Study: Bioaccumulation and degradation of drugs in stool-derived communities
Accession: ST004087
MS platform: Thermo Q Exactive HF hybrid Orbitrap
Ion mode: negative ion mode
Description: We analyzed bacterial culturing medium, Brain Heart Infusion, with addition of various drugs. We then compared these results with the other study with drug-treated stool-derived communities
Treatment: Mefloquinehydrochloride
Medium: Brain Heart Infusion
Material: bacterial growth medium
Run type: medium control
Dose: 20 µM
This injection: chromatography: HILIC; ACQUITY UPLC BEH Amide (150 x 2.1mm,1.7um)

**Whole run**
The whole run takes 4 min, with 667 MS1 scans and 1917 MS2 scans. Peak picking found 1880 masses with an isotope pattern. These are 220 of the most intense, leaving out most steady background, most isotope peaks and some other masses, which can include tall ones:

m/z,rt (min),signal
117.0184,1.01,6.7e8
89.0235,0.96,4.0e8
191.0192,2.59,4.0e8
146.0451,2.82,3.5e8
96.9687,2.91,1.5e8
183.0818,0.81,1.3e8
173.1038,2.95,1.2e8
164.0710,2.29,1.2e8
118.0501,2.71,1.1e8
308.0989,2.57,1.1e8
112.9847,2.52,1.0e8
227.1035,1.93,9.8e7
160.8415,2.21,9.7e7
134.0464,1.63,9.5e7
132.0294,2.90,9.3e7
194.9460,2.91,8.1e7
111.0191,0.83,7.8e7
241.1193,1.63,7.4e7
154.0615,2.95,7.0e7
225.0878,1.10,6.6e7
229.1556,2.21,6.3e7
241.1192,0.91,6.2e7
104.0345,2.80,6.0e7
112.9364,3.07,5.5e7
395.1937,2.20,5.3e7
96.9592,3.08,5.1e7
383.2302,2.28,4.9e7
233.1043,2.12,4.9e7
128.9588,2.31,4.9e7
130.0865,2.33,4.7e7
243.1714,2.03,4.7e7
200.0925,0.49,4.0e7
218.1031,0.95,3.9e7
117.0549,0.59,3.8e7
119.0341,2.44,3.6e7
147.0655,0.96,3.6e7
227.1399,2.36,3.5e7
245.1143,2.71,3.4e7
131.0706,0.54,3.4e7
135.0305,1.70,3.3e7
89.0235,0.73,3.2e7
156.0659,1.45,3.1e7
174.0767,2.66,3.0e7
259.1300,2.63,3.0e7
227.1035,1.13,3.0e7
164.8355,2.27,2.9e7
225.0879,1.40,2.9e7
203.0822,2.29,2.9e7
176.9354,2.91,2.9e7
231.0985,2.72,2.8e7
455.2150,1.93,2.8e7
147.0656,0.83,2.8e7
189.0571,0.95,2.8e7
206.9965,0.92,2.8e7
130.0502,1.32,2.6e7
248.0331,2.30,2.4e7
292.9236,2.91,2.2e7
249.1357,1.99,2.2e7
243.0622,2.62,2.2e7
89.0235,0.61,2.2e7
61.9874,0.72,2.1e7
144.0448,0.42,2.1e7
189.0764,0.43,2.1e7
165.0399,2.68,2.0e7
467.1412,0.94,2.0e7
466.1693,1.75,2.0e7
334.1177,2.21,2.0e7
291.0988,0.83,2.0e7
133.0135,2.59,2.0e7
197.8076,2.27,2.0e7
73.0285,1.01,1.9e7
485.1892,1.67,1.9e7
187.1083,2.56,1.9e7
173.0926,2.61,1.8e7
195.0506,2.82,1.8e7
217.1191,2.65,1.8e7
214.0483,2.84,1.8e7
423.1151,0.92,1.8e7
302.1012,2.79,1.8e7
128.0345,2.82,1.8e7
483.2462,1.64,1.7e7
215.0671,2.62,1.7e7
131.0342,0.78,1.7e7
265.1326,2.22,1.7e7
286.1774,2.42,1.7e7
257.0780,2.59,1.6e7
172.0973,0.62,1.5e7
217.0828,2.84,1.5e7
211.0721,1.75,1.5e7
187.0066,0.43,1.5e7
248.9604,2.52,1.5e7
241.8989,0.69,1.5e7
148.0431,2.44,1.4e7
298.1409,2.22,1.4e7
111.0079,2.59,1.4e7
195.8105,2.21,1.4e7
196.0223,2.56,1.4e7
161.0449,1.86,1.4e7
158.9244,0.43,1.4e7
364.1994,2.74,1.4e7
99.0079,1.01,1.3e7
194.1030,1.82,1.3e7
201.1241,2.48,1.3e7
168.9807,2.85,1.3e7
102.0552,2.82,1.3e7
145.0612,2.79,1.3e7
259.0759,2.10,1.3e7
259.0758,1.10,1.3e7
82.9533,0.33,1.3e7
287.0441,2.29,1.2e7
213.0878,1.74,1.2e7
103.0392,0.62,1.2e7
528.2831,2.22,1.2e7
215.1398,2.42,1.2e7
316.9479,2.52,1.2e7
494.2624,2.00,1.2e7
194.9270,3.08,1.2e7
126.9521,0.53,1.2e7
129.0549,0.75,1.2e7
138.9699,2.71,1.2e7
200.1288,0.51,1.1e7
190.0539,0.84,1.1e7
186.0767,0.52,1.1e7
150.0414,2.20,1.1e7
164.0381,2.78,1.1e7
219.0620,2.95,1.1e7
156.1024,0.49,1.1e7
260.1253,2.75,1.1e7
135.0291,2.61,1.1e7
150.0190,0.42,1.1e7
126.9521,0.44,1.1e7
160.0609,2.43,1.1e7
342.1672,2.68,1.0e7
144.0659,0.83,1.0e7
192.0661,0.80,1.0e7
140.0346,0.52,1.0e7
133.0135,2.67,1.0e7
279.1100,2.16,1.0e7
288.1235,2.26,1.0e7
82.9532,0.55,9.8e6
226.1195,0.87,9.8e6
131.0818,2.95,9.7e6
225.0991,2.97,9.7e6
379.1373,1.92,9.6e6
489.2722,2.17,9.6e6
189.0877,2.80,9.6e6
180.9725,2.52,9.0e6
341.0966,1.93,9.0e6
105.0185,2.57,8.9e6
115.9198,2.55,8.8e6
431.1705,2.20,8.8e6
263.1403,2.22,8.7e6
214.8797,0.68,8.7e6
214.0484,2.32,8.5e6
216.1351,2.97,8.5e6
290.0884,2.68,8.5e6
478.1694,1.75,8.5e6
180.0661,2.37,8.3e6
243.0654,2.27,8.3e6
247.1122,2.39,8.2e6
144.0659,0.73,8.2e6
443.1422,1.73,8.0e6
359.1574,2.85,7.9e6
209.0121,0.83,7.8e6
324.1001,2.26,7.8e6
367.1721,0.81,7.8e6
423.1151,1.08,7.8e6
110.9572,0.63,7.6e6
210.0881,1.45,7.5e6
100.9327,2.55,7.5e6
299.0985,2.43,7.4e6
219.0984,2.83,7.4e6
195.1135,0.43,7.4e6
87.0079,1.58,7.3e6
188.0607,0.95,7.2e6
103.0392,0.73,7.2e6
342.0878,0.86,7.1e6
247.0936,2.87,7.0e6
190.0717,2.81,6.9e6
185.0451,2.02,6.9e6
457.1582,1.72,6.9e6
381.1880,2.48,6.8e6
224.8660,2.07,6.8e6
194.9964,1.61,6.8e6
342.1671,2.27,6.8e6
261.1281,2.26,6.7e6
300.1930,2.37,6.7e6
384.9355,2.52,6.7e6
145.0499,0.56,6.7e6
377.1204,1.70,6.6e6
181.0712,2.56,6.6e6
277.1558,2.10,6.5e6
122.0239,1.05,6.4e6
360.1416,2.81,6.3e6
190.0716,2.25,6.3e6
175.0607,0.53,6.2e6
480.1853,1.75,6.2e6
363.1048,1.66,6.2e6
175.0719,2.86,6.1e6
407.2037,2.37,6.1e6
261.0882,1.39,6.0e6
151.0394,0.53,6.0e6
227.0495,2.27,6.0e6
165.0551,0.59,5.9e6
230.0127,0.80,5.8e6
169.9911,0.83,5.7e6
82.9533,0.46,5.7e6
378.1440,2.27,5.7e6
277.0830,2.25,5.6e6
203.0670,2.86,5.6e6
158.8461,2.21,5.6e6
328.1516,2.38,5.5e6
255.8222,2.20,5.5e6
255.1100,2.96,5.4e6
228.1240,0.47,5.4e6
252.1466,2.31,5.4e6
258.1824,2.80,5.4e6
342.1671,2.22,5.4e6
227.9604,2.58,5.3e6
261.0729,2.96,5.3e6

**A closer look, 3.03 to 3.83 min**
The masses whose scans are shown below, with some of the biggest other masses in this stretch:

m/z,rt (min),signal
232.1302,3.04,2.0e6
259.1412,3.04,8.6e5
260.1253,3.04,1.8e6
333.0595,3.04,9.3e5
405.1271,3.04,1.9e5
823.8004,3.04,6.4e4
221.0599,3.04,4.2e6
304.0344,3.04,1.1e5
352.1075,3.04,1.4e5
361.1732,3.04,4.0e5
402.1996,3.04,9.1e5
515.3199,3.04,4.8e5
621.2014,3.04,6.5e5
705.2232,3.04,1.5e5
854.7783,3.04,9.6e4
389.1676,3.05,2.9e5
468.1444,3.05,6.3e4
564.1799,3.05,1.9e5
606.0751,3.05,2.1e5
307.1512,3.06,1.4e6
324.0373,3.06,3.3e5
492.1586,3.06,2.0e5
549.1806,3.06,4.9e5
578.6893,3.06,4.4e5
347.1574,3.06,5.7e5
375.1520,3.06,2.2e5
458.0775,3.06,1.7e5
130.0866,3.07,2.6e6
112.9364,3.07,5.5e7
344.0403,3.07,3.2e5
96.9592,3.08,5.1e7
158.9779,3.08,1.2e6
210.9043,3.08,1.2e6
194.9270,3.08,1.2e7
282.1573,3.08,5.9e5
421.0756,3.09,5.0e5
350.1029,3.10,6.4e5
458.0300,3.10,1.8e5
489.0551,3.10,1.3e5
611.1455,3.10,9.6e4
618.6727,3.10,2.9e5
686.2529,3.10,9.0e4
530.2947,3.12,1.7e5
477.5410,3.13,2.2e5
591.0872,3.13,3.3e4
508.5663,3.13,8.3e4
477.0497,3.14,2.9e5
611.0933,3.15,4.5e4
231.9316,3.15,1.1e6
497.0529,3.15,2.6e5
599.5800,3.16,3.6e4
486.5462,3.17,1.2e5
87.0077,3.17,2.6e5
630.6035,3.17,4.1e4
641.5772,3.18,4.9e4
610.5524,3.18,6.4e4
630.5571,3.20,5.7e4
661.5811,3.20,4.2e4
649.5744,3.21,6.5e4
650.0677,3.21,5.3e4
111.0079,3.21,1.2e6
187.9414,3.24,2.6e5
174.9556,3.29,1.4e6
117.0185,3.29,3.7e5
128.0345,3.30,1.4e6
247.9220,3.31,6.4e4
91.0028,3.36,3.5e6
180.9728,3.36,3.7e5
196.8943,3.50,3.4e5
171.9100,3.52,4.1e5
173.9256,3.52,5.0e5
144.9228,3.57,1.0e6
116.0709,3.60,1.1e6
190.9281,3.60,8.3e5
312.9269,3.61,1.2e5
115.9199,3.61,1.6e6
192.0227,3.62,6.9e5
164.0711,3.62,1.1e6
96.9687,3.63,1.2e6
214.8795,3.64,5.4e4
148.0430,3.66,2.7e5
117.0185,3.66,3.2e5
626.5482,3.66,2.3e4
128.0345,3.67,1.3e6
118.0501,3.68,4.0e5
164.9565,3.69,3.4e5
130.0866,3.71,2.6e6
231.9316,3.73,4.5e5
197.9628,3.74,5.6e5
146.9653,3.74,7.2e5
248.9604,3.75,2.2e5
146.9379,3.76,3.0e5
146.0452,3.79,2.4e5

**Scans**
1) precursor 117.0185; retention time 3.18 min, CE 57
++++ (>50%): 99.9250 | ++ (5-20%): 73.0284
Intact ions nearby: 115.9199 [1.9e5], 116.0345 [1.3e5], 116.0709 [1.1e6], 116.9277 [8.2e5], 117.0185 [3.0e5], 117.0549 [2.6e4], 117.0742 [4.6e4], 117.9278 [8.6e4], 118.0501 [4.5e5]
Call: Composition C4H5O4-; not identified further. The spectrum may be mixed.

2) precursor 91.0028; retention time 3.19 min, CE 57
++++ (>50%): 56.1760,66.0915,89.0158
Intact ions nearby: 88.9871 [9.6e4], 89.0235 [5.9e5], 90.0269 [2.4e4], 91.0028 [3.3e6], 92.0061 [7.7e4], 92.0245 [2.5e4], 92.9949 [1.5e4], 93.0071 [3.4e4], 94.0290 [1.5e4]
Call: Best ion formula, uncertain: C2H3O4-. Possibly formed in the source. Some main peaks are unassigned, so the spectrum may be mixed.

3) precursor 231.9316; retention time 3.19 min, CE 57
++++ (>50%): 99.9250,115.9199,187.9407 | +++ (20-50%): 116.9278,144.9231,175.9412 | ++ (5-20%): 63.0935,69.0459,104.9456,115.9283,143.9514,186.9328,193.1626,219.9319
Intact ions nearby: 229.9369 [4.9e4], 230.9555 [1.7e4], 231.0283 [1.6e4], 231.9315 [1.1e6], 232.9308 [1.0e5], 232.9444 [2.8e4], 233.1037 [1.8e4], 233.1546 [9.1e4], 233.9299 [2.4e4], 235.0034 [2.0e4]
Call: Likely inorganic or metal-containing ion. (p = 0.80)

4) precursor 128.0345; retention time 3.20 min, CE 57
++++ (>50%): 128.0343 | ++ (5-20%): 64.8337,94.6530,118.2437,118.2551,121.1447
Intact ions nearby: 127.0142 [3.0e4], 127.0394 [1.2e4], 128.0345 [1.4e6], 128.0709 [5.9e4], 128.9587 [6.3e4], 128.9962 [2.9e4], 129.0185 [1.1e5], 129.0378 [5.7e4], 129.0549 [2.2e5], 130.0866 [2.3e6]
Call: Composition C5H6NO3-; not identified further. This scan alone may not settle the call.

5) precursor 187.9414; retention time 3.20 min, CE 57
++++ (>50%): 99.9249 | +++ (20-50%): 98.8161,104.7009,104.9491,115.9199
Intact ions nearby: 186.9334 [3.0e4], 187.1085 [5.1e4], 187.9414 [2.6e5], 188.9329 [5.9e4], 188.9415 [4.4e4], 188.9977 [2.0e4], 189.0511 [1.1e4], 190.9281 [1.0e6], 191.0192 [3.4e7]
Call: Likely inorganic or metal-containing ion. (p = 0.80)

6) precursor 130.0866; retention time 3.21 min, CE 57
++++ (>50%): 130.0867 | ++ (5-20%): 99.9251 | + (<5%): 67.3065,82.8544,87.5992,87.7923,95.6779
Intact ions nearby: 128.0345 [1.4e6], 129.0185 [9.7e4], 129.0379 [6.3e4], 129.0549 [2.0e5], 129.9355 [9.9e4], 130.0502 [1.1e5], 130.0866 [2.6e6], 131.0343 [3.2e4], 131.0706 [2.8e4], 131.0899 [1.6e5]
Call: Best ion formula, uncertain: C6H12NO2-. This scan alone may not settle the call.

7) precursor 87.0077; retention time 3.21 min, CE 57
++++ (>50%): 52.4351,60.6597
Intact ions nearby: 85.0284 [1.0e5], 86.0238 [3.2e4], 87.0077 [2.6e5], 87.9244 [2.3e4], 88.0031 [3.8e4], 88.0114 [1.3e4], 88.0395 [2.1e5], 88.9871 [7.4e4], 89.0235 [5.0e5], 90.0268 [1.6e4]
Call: Best ion formula, uncertain: C3H3O3-. Another ion of the same compound would help confirm this. Some main peaks are unassigned, so the spectrum may be mixed.

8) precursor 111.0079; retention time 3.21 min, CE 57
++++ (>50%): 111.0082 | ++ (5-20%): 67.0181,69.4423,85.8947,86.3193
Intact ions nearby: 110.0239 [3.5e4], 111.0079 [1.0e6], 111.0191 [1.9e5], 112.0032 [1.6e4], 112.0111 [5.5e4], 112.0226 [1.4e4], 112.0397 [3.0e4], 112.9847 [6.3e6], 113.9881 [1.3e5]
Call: Composition C5H3O3-; not identified further. This scan alone may not settle the call.

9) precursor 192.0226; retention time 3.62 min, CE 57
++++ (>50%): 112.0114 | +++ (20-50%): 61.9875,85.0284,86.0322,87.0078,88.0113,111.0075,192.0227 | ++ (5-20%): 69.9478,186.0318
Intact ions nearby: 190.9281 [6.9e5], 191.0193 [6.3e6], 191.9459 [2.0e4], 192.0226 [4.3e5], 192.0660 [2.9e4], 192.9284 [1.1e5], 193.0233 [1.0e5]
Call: Composition C6H7O7-; not identified further. The selected precursor is its M+1 isotope peak.

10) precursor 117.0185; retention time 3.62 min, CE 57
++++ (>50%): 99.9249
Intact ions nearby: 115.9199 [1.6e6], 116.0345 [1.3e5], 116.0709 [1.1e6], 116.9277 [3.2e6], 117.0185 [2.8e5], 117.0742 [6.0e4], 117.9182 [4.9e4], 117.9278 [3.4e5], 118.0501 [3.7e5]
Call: Composition C4H5O4-; not identified further. The spectrum may be mixed.

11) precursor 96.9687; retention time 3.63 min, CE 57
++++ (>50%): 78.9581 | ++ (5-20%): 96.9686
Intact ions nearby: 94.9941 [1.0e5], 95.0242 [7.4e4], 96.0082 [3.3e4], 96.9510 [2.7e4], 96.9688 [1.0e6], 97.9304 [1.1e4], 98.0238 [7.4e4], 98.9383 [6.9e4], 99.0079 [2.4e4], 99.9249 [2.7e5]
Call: Best ion formula, uncertain: CH2ClO3-. This scan alone may not settle the call. (p = 0.79).
Fragment ions:
- 96.9686 = CH2ClO3- (precursor)
- 78.9581 = CClO2- loss of H2O

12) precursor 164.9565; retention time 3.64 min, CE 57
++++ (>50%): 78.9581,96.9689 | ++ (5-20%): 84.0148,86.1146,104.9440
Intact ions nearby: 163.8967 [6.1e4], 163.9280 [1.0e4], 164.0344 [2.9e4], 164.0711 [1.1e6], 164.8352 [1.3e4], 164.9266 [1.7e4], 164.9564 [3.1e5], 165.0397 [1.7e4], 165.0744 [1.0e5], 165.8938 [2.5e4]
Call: Best ion formula, uncertain: C2H3ClNaO5-. Another ion of the same compound would help confirm this. (p = 0.53).
Fragment ions:
- 96.9689 = CH2ClO3- loss of CHNaO2
- 78.9581 = CClO2- loss of CH3NaO3

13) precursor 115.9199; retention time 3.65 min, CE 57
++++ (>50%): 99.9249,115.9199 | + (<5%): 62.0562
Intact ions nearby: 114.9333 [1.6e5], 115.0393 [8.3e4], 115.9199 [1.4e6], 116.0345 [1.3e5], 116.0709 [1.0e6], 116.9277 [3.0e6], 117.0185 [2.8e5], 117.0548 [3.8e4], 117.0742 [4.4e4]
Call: Likely inorganic or metal-containing ion. This scan alone may not settle the call. (p = 0.78)

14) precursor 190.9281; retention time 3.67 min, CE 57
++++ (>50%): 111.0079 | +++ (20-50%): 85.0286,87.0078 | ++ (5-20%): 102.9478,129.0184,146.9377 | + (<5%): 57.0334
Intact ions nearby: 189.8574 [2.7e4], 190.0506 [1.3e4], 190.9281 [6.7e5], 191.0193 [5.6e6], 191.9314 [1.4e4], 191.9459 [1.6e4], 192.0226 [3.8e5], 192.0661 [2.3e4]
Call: Likely inorganic or metal-containing ion. This scan alone may not settle the call. (p = 0.78) The spectrum may be mixed.

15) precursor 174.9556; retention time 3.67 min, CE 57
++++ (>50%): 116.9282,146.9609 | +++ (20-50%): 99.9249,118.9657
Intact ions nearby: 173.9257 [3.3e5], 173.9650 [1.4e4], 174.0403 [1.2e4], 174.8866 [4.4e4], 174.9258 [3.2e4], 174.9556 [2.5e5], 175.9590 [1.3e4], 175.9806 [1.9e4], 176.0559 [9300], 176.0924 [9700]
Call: Likely inorganic or metal-containing ion. (p = 0.80)

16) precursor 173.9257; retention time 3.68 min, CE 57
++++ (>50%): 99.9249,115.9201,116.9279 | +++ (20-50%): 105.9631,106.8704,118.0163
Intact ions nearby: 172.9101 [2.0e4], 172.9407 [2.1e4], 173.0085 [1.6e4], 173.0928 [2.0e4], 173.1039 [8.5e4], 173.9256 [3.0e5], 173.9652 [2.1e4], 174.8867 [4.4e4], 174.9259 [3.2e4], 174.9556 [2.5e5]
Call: Likely metal adduct ion. (p = 0.86)

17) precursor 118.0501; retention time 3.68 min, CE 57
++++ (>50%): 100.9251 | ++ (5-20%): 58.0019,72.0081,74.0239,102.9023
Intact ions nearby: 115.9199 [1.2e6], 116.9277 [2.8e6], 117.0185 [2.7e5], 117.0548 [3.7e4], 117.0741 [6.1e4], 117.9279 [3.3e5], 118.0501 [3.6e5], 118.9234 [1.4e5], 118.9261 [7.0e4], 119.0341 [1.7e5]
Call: Composition C4H8NO3-; not identified further. The spectrum may be mixed.

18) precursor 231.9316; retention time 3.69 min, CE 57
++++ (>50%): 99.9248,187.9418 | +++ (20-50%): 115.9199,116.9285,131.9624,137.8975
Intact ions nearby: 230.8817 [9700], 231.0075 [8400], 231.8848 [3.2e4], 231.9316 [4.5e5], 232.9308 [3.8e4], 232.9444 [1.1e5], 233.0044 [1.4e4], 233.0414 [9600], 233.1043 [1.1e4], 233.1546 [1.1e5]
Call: Likely inorganic or metal-containing ion. (p = 0.80)

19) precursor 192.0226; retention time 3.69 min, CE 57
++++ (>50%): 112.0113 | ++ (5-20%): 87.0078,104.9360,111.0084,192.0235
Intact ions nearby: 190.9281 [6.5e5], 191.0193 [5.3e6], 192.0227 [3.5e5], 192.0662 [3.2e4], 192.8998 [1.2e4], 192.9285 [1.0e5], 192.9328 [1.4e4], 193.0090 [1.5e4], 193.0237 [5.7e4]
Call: Composition C6H7O7-; not identified further. The selected precursor is its M+1 isotope peak.

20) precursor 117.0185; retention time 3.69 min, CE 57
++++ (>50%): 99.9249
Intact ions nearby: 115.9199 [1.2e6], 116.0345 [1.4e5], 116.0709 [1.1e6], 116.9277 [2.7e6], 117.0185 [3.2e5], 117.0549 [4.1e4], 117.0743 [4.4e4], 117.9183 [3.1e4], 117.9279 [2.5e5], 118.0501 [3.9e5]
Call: Composition C4H5O4-; not identified further. The spectrum may be mixed.

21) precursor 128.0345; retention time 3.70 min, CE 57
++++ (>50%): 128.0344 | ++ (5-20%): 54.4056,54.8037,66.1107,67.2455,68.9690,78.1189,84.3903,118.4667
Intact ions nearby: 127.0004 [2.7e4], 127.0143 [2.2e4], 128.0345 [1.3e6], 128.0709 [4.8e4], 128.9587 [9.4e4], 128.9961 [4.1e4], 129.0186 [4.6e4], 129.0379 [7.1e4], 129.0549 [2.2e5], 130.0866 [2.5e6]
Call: Best ion formula, uncertain: C5H6NO3-. This scan alone may not settle the call.

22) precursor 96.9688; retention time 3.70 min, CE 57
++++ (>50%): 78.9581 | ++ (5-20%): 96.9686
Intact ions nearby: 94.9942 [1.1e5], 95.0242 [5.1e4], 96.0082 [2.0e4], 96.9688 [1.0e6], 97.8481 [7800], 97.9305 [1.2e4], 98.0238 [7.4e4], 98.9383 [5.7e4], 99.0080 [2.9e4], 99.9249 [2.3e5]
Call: Best ion formula, uncertain: CH2ClO3-. This scan alone may not settle the call. (p = 0.79).
Fragment ions:
- 96.9686 = CH2ClO3- (precursor)
- 78.9581 = CClO2- loss of H2O

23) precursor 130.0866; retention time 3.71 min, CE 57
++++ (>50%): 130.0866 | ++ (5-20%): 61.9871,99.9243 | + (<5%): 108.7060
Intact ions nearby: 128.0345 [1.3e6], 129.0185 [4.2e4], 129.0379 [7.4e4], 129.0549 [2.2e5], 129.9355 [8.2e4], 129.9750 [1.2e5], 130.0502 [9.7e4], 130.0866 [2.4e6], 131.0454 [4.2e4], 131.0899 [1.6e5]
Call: Best ion formula, uncertain: C6H12NO2-. This scan alone may not settle the call.

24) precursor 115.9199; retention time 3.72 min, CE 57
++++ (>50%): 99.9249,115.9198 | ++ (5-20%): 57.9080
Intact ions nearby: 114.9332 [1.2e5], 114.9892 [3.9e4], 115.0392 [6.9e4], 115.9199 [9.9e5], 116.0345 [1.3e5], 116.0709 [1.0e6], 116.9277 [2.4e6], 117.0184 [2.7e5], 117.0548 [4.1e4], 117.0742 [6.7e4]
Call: Likely inorganic or metal-containing ion. This scan alone may not settle the call. (p = 0.78) The spectrum may be mixed.

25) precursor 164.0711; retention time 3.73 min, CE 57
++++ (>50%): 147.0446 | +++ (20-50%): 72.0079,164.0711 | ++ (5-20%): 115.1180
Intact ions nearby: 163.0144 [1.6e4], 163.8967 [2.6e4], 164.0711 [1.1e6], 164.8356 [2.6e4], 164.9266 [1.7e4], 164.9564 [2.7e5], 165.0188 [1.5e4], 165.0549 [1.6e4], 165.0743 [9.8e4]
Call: Ion C9H10NO2-, likely [M-H]- of C9H11NO2; structure open. (p = 0.81).
Possible structures for C9H11NO2 [M-H]- (probability):
- Phenylalanine, NC(Cc1ccccc1)C(=O)O: 30%
- not listed: 70%
Fragment ions:
- 164.0711 = C9H10NO2- (precursor)
- 147.0446 = C9H7O2- loss of NH3
- 72.0079 = C2H2NO2- loss of C7H8

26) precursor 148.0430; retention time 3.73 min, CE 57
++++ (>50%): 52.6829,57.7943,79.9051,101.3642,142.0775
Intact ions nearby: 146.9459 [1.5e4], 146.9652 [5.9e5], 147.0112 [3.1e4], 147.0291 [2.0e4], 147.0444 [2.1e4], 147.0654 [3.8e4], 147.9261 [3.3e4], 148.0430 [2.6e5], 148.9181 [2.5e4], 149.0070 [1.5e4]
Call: Best ion formula, uncertain: C5H8NO4-. The selected precursor is its M+2 isotope peak.

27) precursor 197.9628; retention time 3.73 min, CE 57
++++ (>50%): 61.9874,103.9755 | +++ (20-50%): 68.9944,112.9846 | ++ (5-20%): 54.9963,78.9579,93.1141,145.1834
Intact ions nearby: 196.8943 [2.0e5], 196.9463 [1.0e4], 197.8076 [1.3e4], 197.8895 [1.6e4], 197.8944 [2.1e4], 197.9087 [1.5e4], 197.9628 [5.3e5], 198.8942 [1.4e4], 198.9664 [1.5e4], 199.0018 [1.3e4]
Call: Likely salt cluster ion: C2NO5F3Na-. (p = 0.97)

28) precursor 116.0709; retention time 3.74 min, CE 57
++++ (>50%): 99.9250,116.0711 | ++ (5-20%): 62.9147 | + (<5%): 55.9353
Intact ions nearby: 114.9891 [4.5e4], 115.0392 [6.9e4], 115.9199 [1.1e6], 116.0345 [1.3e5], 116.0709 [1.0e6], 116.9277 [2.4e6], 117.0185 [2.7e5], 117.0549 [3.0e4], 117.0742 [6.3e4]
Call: Best ion formula, uncertain: C5H10NO2-. The spectrum may be mixed.

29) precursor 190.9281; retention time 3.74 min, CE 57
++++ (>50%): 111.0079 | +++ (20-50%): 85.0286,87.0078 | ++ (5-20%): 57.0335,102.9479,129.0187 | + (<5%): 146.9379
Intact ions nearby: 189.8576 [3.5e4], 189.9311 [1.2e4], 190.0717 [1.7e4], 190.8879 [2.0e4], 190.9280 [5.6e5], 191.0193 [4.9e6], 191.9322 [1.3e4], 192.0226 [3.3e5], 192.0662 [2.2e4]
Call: Likely inorganic or metal-containing ion. This scan alone may not settle the call. (p = 0.78) The spectrum may be mixed.

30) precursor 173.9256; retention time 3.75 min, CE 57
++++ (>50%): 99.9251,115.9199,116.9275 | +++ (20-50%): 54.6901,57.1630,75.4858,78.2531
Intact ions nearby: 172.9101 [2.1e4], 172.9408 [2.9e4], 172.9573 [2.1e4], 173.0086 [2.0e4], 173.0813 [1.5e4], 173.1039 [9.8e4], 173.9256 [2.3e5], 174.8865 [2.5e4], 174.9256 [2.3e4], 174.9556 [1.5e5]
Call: Likely metal adduct ion. (p = 0.86)

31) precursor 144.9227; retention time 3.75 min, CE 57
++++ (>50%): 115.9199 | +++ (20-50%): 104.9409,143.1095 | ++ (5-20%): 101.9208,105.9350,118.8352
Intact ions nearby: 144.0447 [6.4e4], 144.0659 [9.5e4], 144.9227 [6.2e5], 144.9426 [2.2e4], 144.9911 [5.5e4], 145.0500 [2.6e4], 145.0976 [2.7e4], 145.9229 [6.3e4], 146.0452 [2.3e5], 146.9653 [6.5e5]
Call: Likely inorganic or metal-containing ion. (p = 0.65)

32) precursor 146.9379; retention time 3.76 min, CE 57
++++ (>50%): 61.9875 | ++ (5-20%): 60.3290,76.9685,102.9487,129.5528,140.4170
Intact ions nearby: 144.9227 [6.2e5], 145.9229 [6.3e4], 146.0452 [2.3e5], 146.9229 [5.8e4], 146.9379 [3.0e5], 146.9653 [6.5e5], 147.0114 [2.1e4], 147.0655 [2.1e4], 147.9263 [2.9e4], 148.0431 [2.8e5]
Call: Likely inorganic or metal-containing ion. This scan alone may not settle the call. (p = 0.78) The spectrum may be mixed.

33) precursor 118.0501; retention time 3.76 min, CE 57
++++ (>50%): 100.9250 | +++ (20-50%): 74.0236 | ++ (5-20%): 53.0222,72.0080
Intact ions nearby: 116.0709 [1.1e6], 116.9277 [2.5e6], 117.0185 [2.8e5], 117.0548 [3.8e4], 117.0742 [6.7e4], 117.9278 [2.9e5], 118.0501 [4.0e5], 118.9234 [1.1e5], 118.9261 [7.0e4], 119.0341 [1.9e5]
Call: Composition C4H8NO3-; not identified further. The spectrum may be mixed.

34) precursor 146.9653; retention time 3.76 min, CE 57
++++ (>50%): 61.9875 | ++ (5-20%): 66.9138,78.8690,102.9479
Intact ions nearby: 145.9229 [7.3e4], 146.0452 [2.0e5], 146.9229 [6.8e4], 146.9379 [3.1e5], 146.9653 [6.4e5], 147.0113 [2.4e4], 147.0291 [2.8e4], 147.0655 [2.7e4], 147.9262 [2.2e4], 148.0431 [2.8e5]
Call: Likely inorganic or metal-containing ion. (p = 0.65)

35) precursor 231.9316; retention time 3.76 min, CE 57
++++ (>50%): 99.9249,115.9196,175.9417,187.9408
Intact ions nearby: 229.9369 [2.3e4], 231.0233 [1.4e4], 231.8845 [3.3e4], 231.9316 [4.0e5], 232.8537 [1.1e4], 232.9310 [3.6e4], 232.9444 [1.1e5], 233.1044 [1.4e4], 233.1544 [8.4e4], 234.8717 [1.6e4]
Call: Likely inorganic or metal-containing ion. (p = 0.65)

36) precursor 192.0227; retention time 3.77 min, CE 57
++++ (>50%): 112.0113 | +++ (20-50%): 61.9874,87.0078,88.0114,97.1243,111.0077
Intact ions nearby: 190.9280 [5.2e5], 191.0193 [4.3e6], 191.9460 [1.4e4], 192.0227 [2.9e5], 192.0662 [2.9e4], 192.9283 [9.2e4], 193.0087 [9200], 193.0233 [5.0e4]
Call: Composition C6H7O7-; not identified further. The selected precursor is its M+1 isotope peak.

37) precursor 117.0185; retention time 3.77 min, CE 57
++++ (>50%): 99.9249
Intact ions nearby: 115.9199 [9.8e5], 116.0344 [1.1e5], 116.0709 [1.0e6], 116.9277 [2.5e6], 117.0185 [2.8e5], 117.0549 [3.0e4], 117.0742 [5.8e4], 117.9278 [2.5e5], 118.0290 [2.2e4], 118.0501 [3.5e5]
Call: Composition C4H5O4-; not identified further. The spectrum may be mixed.

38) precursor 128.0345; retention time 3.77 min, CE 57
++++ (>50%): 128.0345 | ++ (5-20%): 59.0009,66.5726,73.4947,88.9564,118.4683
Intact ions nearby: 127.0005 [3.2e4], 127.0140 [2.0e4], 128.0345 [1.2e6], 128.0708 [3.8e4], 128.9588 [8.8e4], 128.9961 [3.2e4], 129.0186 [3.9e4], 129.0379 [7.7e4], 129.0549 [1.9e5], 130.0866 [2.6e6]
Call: Best ion formula, uncertain: C5H6NO3-. This scan alone may not settle the call.

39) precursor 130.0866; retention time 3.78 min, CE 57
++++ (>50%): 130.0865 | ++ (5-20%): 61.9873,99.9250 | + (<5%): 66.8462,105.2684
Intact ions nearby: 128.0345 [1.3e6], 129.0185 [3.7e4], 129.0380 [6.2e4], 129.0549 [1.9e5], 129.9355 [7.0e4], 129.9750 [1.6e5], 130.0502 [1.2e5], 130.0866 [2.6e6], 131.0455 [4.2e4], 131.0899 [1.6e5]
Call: Best ion formula, uncertain: C6H12NO2-. This scan alone may not settle the call.

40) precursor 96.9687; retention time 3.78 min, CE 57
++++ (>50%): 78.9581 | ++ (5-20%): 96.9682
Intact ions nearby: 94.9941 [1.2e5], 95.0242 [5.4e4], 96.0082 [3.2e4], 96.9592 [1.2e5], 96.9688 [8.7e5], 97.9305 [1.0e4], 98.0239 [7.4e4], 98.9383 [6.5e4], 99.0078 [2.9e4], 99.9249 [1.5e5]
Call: Best ion formula, uncertain: CH2ClO3-. This scan alone may not settle the call. (p = 0.79).
Fragment ions:
- 96.9682 = CH2ClO3- (precursor)
- 78.9581 = CClO2- loss of H2O

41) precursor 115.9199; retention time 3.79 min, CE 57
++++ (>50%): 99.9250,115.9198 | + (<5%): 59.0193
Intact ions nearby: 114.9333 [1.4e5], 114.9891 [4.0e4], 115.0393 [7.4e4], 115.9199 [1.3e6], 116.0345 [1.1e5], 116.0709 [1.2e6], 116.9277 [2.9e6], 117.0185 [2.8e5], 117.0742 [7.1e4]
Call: Likely inorganic or metal-containing ion. This scan alone may not settle the call. (p = 0.78) The spectrum may be mixed.

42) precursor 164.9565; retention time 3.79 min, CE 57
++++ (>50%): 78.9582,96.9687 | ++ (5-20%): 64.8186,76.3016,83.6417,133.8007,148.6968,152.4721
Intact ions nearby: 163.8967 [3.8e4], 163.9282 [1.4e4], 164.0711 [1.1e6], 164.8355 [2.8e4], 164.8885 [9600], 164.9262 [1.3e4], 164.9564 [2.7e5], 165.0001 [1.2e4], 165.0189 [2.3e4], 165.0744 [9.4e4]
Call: Best ion formula, uncertain: C2H3ClNaO5-. Another ion of the same compound would help confirm this. (p = 0.68).
Fragment ions:
- 96.9687 = CH2ClO3- loss of CHNaO2
- 78.9582 = CClO2- loss of CH3NaO3

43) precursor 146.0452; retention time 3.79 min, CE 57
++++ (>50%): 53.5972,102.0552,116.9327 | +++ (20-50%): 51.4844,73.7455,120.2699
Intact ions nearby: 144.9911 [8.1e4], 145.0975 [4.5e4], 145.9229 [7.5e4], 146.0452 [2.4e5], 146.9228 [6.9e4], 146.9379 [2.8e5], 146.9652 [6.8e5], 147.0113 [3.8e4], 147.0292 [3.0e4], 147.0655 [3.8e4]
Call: Composition C5H8NO4-; not identified further. This scan alone may not settle the call. Some main peaks are unassigned, so the spectrum may be mixed.

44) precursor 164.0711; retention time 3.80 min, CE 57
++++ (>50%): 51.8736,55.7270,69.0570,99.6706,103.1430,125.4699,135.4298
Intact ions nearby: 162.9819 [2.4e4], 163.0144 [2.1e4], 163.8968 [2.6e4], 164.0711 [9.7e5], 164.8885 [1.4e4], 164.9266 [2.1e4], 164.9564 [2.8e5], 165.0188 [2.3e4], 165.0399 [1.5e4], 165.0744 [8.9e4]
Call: Composition C9H10NO2-; not identified further. This scan alone may not settle the call. Some main peaks are unassigned, so the spectrum may be mixed.

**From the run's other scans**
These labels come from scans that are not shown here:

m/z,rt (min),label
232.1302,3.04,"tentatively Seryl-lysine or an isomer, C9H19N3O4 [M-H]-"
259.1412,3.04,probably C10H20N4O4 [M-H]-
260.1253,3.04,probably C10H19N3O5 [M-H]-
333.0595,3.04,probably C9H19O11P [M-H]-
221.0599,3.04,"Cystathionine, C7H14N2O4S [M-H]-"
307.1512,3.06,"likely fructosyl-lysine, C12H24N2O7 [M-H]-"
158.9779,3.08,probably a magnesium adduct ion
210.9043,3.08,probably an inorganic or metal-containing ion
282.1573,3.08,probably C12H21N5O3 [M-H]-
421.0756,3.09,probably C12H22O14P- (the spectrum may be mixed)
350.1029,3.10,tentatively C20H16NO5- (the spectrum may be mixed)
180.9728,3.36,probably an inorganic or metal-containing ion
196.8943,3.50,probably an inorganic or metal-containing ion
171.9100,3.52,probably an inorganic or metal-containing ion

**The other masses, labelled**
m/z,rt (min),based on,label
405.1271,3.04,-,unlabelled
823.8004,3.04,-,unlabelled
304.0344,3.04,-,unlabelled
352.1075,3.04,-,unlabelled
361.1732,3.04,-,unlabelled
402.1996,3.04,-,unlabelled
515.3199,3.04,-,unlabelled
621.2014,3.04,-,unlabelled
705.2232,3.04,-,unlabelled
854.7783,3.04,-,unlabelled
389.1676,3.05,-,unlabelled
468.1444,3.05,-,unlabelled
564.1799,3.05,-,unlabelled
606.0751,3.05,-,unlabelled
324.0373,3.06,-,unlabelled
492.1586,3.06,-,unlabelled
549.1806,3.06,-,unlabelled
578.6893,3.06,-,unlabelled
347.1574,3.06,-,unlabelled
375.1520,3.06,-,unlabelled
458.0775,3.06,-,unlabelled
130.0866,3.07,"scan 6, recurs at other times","tentatively C6H12NO2- (perhaps background, or a peak's tail)"
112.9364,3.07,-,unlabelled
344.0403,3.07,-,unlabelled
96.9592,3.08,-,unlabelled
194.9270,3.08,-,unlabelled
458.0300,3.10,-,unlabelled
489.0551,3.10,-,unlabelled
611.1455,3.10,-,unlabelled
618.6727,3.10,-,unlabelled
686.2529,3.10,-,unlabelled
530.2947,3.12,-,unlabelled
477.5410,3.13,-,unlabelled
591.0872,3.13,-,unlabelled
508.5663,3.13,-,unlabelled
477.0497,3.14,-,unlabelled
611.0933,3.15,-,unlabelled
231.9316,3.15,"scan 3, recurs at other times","probably an inorganic or metal-containing ion (perhaps background, or a peak's tail)"
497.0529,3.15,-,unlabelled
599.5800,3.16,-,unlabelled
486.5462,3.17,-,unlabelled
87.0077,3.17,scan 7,tentatively C3H3O3- (the spectrum may be mixed)
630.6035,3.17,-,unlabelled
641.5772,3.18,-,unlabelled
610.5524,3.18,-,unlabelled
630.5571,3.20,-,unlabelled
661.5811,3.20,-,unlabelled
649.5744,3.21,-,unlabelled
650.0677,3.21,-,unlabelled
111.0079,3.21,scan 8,probably C5H3O3-
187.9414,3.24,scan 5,probably an inorganic or metal-containing ion
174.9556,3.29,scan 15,probably an inorganic or metal-containing ion
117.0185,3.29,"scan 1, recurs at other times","probably C4H5O4- (the spectrum may be mixed) (perhaps background, or a peak's tail)"
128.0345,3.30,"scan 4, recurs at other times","probably C5H6NO3- (perhaps background, or a peak's tail)"
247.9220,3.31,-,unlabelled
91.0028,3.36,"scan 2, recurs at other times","tentatively C2H3O4- (the spectrum may be mixed) (perhaps background, or a peak's tail)"
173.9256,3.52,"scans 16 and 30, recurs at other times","probably a metal adduct ion (perhaps background, or a peak's tail)"
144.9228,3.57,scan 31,probably an inorganic or metal-containing ion
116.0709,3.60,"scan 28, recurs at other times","tentatively C5H10NO2- (the spectrum may be mixed) (perhaps background, or a peak's tail)"
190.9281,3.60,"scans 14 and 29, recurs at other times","probably an inorganic or metal-containing ion (perhaps background, or a peak's tail)"
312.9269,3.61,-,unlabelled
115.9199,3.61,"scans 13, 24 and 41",probably an inorganic or metal-containing ion
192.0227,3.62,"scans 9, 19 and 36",perhaps an isotope peak of C6H7O7-
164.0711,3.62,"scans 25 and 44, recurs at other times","probably C9H11NO2 [M-H]- (perhaps background, or a peak's tail)"
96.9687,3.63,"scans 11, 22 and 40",tentatively CH2ClO3-
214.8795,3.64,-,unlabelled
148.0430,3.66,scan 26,perhaps an isotope peak of C5H8NO4-
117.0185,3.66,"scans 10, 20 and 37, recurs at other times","probably C4H5O4- (the spectrum may be mixed) (perhaps background, or a peak's tail)"
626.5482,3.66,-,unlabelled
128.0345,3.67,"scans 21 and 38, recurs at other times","tentatively C5H6NO3- (perhaps background, or a peak's tail)"
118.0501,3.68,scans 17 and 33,probably C4H8NO3- (the spectrum may be mixed)
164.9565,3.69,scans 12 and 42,tentatively C2H3ClNaO5-
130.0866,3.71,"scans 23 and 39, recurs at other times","tentatively C6H12NO2- (perhaps background, or a peak's tail)"
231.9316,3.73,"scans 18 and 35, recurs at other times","probably an inorganic or metal-containing ion (perhaps background, or a peak's tail)"
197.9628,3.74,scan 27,probably a salt cluster ion
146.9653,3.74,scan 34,probably an inorganic or metal-containing ion
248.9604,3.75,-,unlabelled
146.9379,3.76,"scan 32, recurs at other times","probably an inorganic or metal-containing ion (perhaps background, or a peak's tail)"
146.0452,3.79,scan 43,probably C5H8NO4- (the spectrum may be mixed)